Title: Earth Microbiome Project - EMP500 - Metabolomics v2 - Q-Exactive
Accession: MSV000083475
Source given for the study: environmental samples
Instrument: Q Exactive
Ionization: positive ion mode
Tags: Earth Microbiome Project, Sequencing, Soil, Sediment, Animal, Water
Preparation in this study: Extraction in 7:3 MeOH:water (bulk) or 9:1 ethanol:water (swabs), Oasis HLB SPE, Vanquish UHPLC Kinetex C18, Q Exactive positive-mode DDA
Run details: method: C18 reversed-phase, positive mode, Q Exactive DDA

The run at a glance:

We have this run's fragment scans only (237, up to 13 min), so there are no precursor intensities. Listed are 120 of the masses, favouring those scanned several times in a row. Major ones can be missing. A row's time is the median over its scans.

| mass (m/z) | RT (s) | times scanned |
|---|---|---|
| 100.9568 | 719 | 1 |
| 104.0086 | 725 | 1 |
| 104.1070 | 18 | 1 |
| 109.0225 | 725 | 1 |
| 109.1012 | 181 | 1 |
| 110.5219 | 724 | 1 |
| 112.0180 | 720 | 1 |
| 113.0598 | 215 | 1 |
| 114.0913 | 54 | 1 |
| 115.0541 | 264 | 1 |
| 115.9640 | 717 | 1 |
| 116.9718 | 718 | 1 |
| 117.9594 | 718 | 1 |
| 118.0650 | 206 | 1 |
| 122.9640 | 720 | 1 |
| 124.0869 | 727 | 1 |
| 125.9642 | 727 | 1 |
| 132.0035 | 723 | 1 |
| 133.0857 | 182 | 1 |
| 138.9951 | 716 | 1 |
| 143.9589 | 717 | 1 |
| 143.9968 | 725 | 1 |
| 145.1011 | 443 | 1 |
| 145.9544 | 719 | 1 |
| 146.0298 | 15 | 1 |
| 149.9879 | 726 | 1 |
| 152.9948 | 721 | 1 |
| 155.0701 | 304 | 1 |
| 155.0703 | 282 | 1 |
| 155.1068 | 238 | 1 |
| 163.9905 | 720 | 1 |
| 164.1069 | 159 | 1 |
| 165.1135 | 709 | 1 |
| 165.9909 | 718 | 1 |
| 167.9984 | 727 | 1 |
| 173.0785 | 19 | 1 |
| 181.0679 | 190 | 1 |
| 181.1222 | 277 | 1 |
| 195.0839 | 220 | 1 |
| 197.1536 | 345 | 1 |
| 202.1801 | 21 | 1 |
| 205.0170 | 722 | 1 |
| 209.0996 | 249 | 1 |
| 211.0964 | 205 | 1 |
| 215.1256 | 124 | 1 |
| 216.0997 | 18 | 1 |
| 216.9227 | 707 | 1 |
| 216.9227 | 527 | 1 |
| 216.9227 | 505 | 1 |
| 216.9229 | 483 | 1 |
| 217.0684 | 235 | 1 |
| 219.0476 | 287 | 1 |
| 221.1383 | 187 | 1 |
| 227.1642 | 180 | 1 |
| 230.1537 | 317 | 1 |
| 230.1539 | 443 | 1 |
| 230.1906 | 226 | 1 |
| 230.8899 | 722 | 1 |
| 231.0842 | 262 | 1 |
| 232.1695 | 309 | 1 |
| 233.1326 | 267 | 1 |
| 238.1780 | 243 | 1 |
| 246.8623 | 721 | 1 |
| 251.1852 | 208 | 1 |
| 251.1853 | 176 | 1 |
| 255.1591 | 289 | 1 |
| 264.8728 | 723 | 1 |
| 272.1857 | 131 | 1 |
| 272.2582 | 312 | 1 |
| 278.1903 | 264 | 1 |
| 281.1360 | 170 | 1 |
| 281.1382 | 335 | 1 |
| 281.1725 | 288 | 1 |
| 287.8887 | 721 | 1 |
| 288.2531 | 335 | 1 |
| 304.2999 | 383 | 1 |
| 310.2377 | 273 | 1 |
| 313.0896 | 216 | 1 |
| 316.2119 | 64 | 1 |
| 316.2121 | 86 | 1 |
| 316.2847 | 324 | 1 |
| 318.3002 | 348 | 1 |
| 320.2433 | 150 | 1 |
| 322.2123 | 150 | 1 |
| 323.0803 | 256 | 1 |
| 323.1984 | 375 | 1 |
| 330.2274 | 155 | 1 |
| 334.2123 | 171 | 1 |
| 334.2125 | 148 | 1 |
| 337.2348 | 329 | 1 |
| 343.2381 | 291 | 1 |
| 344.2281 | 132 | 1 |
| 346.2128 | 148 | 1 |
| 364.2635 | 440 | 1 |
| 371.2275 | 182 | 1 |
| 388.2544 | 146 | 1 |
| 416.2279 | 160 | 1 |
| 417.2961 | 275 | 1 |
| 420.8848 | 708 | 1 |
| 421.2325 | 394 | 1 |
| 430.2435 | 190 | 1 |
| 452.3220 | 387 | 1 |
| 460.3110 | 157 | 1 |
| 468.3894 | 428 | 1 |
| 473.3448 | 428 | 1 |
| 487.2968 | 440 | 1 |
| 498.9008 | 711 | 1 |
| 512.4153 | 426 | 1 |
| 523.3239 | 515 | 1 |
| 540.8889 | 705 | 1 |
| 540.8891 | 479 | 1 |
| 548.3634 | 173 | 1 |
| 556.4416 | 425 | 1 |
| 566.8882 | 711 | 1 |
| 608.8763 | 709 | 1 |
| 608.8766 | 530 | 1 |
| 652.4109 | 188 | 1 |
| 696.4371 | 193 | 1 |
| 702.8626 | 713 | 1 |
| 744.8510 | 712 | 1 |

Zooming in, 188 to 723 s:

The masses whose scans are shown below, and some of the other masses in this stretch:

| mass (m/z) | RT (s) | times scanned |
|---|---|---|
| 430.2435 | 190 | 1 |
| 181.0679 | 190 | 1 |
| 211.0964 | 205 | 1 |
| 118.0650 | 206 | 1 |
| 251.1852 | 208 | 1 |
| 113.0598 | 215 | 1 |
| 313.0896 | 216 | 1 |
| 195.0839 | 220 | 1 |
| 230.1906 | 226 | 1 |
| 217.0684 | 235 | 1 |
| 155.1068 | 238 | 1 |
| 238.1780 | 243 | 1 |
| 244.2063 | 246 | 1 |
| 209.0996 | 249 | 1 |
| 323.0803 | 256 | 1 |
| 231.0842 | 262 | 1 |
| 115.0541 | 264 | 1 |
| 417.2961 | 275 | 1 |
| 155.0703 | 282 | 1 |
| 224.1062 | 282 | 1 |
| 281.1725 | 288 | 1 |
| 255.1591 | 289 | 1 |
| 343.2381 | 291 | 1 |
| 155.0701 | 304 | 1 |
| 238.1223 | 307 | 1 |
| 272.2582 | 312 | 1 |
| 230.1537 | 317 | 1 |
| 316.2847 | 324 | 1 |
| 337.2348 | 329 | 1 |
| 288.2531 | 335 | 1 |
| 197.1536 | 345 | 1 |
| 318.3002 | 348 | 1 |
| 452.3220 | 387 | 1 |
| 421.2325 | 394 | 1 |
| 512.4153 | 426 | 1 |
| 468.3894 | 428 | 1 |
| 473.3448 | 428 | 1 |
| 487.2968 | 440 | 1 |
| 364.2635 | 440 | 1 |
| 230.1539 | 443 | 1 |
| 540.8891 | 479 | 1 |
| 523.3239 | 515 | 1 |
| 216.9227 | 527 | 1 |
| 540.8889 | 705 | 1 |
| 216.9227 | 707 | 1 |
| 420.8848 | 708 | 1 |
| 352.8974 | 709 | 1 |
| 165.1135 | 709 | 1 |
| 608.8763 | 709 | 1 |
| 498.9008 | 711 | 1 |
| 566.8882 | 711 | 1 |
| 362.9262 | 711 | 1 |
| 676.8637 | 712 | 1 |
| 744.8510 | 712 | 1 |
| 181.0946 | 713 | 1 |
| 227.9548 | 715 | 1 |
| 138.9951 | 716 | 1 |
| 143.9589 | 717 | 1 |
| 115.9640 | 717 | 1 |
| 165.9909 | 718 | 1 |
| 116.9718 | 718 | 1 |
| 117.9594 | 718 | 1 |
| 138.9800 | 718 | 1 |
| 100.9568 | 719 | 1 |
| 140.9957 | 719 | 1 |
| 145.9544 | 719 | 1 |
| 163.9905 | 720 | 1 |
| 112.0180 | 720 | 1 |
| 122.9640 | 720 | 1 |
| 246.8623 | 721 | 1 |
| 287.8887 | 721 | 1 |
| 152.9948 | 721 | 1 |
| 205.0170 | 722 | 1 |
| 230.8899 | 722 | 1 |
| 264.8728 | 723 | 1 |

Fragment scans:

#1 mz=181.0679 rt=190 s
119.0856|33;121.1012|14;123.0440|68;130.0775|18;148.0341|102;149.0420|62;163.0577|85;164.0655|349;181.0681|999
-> Composition C10H13OS+; not identified further. Confidence 0.99.
Assigned peaks:
  119.0856 = C9H11+ loss of CH2OS
  121.1012 = C9H13+ loss of COS
  148.0341 = C9H8S+•
  149.0420 = C9H9S+ loss of CH4O
  163.0577 = C10H11S+ loss of H2O
  164.0655 = C10H12S+•
  181.0681 = C10H13OS+ precursor

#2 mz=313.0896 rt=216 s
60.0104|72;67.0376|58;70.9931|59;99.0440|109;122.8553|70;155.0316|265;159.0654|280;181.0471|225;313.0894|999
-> C12H18NaO8+; most likely C12H18O8 as [M+Na]+. No structure assigned. Confidence 0.97.
Ranked candidates for C12H18O8 [M+Na]+:
  COC(=O)CCC(=O)OCCOC(=O)CCC(=O)OC 0.17
  2-(2-acetyloxypropanoyloxy)ethyl 2-acetyloxypropanoate, CC(=O)OC(C)C(=O)OCCOC(=O)C(C)OC(C)=O 0.11
  2,3-diacetyloxypropyl 2-acetyloxypropanoate, CC(=O)OCC(COC(=O)C(C)OC(C)=O)OC(C)=O 0.10
  2-(3-acetyloxypropanoyloxy)ethyl 3-acetyloxypropanoate, CC(=O)OCCC(=O)OCCOC(=O)CCOC(C)=O 0.09
  none of these 0.53
Assigned peaks:
  99.0440 = C5H7O2+
  155.0316 = C5H8NaO4+
  159.0654 = C7H11O4+
  181.0471 = C7H10NaO4+
  313.0894 = C12H18NaO8+ precursor

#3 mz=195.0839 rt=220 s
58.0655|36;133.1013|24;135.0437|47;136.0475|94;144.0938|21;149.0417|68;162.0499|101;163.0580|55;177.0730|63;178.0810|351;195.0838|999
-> Tentative composition C11H15OS+. Confidence 0.81.
Assigned peaks:
  133.1013 = C10H13+ loss of CH2OS
  149.0417 = C9H9S+ loss of C2H6O
  162.0499 = C10H10S+•
  163.0580 = C10H11S+ loss of CH4O
  177.0730 = C11H13S+ loss of H2O
  178.0810 = C11H14S+•
  195.0838 = C11H15OS+ precursor

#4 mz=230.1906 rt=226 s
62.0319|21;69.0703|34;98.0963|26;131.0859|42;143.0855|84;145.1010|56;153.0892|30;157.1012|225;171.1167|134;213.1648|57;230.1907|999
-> Composition C16H24N+; not identified further. Confidence 1.00.
Assigned peaks:
  69.0703 = C5H9+
  98.0963 = C6H12N+
  131.0859 = C10H11+ loss of C6H13N
  143.0855 = C11H11+ loss of C5H13N
  145.1010 = C11H13+ loss of C5H11N
  157.1012 = C12H13+ loss of C4H11N
  171.1167 = C13H15+ loss of C3H9N
  213.1648 = C16H21+ loss of NH3
  230.1907 = C16H24N+ precursor

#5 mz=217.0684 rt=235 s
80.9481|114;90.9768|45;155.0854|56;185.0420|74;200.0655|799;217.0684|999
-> C13H13OS+; most likely C13H12OS as [M+H]+. No structure assigned. Confidence 0.75.
Ranked candidates for C13H12OS [M+H]+:
  1-methylsulfinyl-4-phenylbenzene, CS(=O)c1ccc(-c2ccccc2)cc1 0.08
  1-methylsulfinyl-2-phenylbenzene, CS(=O)c1ccccc1-c1ccccc1 0.06
  none of these 0.86
Assigned peaks:
  155.0854 = C12H11+ loss of CH2OS
  185.0420 = C12H9S+ loss of CH4O
  200.0655 = C13H12S+•
  217.0684 = C13H13OS+ precursor

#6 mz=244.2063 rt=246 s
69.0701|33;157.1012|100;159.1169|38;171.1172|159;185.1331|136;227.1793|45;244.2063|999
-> Composition C17H26N+; not identified further. Confidence 0.99.
Assigned peaks:
  69.0701 = C5H9+
  157.1012 = C12H13+ loss of C5H13N
  159.1169 = C12H15+ loss of C5H11N
  171.1172 = C13H15+ loss of C4H11N
  185.1331 = C14H17+ loss of C3H9N
  227.1793 = C17H23+ loss of NH3
  244.2063 = C17H26N+ precursor

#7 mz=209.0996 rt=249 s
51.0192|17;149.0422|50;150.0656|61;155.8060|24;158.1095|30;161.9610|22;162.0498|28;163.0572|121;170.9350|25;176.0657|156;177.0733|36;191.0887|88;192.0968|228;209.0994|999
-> Composition C12H17OS+; not identified further. Confidence 0.99.
Assigned peaks:
  149.0422 = C9H9S+ loss of C3H8O
  158.1095 = C12H14+•
  162.0498 = C10H10S+•
  163.0572 = C10H11S+ loss of C2H6O
  176.0657 = C11H12S+•
  177.0733 = C11H13S+ loss of CH4O
  191.0887 = C12H15S+ loss of H2O
  192.0968 = C12H16S+•
  209.0994 = C12H17OS+ precursor

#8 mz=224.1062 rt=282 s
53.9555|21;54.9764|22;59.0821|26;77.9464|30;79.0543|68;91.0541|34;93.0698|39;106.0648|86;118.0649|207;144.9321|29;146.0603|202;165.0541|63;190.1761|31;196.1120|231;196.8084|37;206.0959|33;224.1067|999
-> C15H14NO+; most likely C15H13NO as [M+H]+. No structure assigned. Confidence 0.84.
Assigned peaks:
  79.0543 = C6H7+
  91.0541 = C7H7+
  93.0698 = C7H9+
  106.0648 = C7H8N+
  118.0649 = C8H8N+
  146.0603 = C9H8NO+ loss of C6H6
  196.1120 = C14H14N+ loss of CO
  206.0959 = C15H12N+ loss of H2O
  224.1067 = C15H14NO+ precursor

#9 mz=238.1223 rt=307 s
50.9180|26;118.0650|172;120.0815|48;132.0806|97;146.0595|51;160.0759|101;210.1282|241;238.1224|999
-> Composition C16H16NO+; not identified further. Confidence 0.98.
Ranked candidates for C16H15NO [M+H]+:
  8-methyl-3-phenyl-3,4-dihydro-1H-quinolin-2-one, Cc1cccc2c1NC(=O)C(c1ccccc1)C2 0.08
  1-methyl-3-phenyl-3,4-dihydroquinolin-2-one, CN1C(=O)C(c2ccccc2)Cc2ccccc21 0.05
  1-methyl-3-phenyl-3,3a-dihydrocyclohepta[b]pyrrol-2-one, CN1C(=O)C(c2ccccc2)C2C=CC=CC=C21 0.04
  none of these 0.83
Assigned peaks:
  118.0650 = C8H8N+
  120.0815 = C8H10N+
  132.0806 = C9H10N+
  146.0595 = C9H8NO+ loss of C7H8
  160.0759 = C10H10NO+ loss of C6H6
  210.1282 = C15H16N+ loss of CO
  238.1224 = C16H16NO+ precursor

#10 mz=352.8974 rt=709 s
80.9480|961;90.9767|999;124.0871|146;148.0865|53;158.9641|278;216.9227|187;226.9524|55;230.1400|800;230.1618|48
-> Likely inorganic or metal-containing ion. Confidence 0.80.

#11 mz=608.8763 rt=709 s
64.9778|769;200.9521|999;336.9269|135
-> Likely inorganic or metal-containing ion. Confidence 0.80.

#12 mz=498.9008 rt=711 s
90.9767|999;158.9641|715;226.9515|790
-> Likely salt cluster ion. Confidence 0.96.

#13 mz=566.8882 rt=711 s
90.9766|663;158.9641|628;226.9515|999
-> Likely salt cluster ion. Confidence 0.80.

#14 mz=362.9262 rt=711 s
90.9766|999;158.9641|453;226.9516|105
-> Likely salt cluster ion. Confidence 0.94.

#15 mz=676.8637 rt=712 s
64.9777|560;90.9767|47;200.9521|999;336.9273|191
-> Likely inorganic or metal-containing ion. Confidence 0.80.

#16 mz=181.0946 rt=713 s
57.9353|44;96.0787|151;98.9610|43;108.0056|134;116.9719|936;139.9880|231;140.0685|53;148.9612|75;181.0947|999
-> Tentative composition C7H14N2NaO2+.

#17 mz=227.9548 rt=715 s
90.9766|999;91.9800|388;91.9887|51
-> Likely inorganic or metal-containing ion. This scan alone may not settle the call. Confidence 0.78.

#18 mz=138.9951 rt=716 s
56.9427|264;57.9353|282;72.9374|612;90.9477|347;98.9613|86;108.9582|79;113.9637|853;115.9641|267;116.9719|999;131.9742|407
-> Likely inorganic or metal-containing ion. Confidence 0.80.

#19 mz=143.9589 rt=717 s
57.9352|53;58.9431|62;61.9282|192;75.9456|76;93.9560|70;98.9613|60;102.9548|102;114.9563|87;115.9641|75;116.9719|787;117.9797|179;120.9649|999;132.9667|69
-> Likely inorganic or metal-containing ion. Confidence 0.80.

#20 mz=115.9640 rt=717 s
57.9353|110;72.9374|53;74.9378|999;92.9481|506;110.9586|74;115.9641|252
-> Likely inorganic or metal-containing ion. Confidence 0.80.

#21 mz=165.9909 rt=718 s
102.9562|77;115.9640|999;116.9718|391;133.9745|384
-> Likely inorganic or metal-containing ion. Confidence 0.80.

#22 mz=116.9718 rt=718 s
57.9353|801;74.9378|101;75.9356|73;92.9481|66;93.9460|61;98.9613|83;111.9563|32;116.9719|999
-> Likely inorganic or metal-containing ion. Confidence 0.80.

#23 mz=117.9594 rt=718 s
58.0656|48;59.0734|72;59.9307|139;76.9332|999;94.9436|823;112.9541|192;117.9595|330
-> Likely inorganic or metal-containing ion. Confidence 0.80.

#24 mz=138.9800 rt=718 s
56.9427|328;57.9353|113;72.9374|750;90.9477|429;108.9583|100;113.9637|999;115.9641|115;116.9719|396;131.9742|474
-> Likely inorganic or metal-containing ion. Confidence 0.80.

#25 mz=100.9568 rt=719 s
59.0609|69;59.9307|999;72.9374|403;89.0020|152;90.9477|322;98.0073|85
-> Likely inorganic or metal-containing ion. Confidence 0.80.

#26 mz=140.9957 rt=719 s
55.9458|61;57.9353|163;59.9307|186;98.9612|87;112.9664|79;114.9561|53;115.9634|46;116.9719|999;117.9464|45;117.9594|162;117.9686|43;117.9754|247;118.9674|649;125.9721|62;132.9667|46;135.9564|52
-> Likely inorganic or metal-containing ion. Confidence 0.80.

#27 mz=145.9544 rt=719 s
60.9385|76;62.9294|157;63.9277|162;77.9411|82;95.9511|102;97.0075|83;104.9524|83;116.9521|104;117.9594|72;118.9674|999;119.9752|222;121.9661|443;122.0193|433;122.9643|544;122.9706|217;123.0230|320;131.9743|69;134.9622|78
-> Likely inorganic or metal-containing ion. Confidence 0.80.

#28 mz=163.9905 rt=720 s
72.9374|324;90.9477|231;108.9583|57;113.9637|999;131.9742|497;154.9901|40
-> Likely inorganic or metal-containing ion. Confidence 0.80.

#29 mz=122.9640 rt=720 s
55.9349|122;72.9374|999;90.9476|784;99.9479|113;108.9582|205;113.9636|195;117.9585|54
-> Likely inorganic or metal-containing ion. Confidence 0.80.

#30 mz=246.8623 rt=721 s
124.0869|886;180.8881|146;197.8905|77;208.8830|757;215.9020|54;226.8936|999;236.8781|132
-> Likely inorganic or metal-containing ion. Confidence 0.80.

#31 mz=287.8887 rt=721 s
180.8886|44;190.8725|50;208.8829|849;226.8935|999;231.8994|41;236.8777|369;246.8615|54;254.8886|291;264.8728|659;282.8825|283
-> Likely inorganic or metal-containing ion. Confidence 0.80.

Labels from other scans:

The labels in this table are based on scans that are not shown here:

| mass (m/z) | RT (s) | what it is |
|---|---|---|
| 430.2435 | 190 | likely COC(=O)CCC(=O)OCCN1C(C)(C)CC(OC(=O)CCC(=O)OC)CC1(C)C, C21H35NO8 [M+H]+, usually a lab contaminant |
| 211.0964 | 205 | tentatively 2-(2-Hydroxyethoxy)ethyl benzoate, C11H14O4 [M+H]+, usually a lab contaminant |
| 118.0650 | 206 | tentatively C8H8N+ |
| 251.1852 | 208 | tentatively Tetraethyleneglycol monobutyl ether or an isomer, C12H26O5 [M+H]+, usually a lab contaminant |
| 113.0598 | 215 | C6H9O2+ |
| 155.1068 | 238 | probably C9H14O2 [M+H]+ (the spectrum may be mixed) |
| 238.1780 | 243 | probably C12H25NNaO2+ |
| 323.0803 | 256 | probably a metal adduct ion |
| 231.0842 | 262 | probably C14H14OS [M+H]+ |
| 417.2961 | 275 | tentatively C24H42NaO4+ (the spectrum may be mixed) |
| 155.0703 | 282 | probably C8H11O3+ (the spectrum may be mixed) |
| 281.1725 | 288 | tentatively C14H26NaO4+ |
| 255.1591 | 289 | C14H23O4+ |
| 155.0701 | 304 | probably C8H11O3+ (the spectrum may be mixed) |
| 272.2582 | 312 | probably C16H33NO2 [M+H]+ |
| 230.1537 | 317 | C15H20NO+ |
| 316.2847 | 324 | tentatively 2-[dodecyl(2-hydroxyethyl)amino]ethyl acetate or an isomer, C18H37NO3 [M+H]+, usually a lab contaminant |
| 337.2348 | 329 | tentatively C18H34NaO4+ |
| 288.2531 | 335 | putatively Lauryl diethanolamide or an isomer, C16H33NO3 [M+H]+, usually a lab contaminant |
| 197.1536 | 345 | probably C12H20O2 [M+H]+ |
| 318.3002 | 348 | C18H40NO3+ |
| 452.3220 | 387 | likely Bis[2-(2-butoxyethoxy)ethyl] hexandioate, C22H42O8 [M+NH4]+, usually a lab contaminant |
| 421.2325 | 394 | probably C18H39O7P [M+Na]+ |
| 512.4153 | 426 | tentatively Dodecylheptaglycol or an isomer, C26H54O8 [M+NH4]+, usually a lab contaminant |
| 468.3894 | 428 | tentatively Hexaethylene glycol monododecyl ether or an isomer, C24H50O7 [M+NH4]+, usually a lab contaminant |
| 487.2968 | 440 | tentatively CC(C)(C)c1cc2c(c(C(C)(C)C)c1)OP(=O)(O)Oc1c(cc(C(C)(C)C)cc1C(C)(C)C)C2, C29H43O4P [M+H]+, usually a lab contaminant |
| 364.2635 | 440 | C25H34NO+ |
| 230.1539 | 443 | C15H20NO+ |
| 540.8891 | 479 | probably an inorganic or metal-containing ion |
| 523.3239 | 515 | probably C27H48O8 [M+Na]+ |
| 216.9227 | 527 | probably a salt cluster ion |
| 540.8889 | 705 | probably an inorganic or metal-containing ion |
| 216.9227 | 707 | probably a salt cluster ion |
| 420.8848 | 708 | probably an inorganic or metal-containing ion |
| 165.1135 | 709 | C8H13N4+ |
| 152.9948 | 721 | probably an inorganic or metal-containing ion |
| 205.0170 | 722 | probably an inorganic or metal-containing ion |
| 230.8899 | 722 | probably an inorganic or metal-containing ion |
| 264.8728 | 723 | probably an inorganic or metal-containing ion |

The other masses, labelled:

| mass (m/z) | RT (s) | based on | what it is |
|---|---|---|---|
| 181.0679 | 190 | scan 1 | C10H13OS+ |
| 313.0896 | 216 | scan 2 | probably C12H18O8 [M+Na]+ |
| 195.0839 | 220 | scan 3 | tentatively C11H15OS+ |
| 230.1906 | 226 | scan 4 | C16H24N+ |
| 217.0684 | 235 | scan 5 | probably C13H12OS [M+H]+ |
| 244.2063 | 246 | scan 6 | C17H26N+ |
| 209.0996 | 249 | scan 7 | C12H17OS+ |
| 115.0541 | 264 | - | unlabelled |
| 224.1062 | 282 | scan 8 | probably C15H13NO [M+H]+ |
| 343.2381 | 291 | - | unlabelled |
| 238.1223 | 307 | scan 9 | C16H16NO+ |
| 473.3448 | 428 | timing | probably [M+Na]+ of the molecule that gives 468.3894 (tentatively Hexaethylene glycol monododecyl ether or an isomer), usually a lab contaminant |
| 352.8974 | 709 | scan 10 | probably an inorganic or metal-containing ion |
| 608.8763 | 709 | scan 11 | probably an inorganic or metal-containing ion |
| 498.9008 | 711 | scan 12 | probably a salt cluster ion |
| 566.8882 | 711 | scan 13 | probably a salt cluster ion |
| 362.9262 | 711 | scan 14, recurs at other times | probably a salt cluster ion (perhaps background, or a peak's tail) |
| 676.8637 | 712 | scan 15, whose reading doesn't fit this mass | unlabelled |
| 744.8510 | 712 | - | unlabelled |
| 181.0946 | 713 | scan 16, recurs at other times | tentatively C7H14N2NaO2+ (perhaps background, or a peak's tail) |
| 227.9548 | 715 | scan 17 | probably an inorganic or metal-containing ion |
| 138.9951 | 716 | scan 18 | probably an inorganic or metal-containing ion |
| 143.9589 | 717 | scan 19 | probably an inorganic or metal-containing ion |
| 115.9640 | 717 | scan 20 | probably an inorganic or metal-containing ion |
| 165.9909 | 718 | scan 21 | probably an inorganic or metal-containing ion |
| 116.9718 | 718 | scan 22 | probably an inorganic or metal-containing ion |
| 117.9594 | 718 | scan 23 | probably an inorganic or metal-containing ion |
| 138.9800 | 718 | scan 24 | probably an inorganic or metal-containing ion |
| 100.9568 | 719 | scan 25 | probably an inorganic or metal-containing ion |
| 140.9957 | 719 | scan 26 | probably an inorganic or metal-containing ion |
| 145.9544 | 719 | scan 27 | probably an inorganic or metal-containing ion |
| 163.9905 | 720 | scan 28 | probably an inorganic or metal-containing ion |
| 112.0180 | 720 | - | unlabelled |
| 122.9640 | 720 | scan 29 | probably an inorganic or metal-containing ion |
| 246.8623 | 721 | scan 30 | probably an inorganic or metal-containing ion |
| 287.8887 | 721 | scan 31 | probably an inorganic or metal-containing ion |

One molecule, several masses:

- At 428 s, 2 masses probably come from one molecule, tentatively Hexaethylene glycol monododecyl ether or an isomer (C24H50O7), usually a lab contaminant: 468.3894 [M+NH4]+ and 473.3448 [M+Na]+.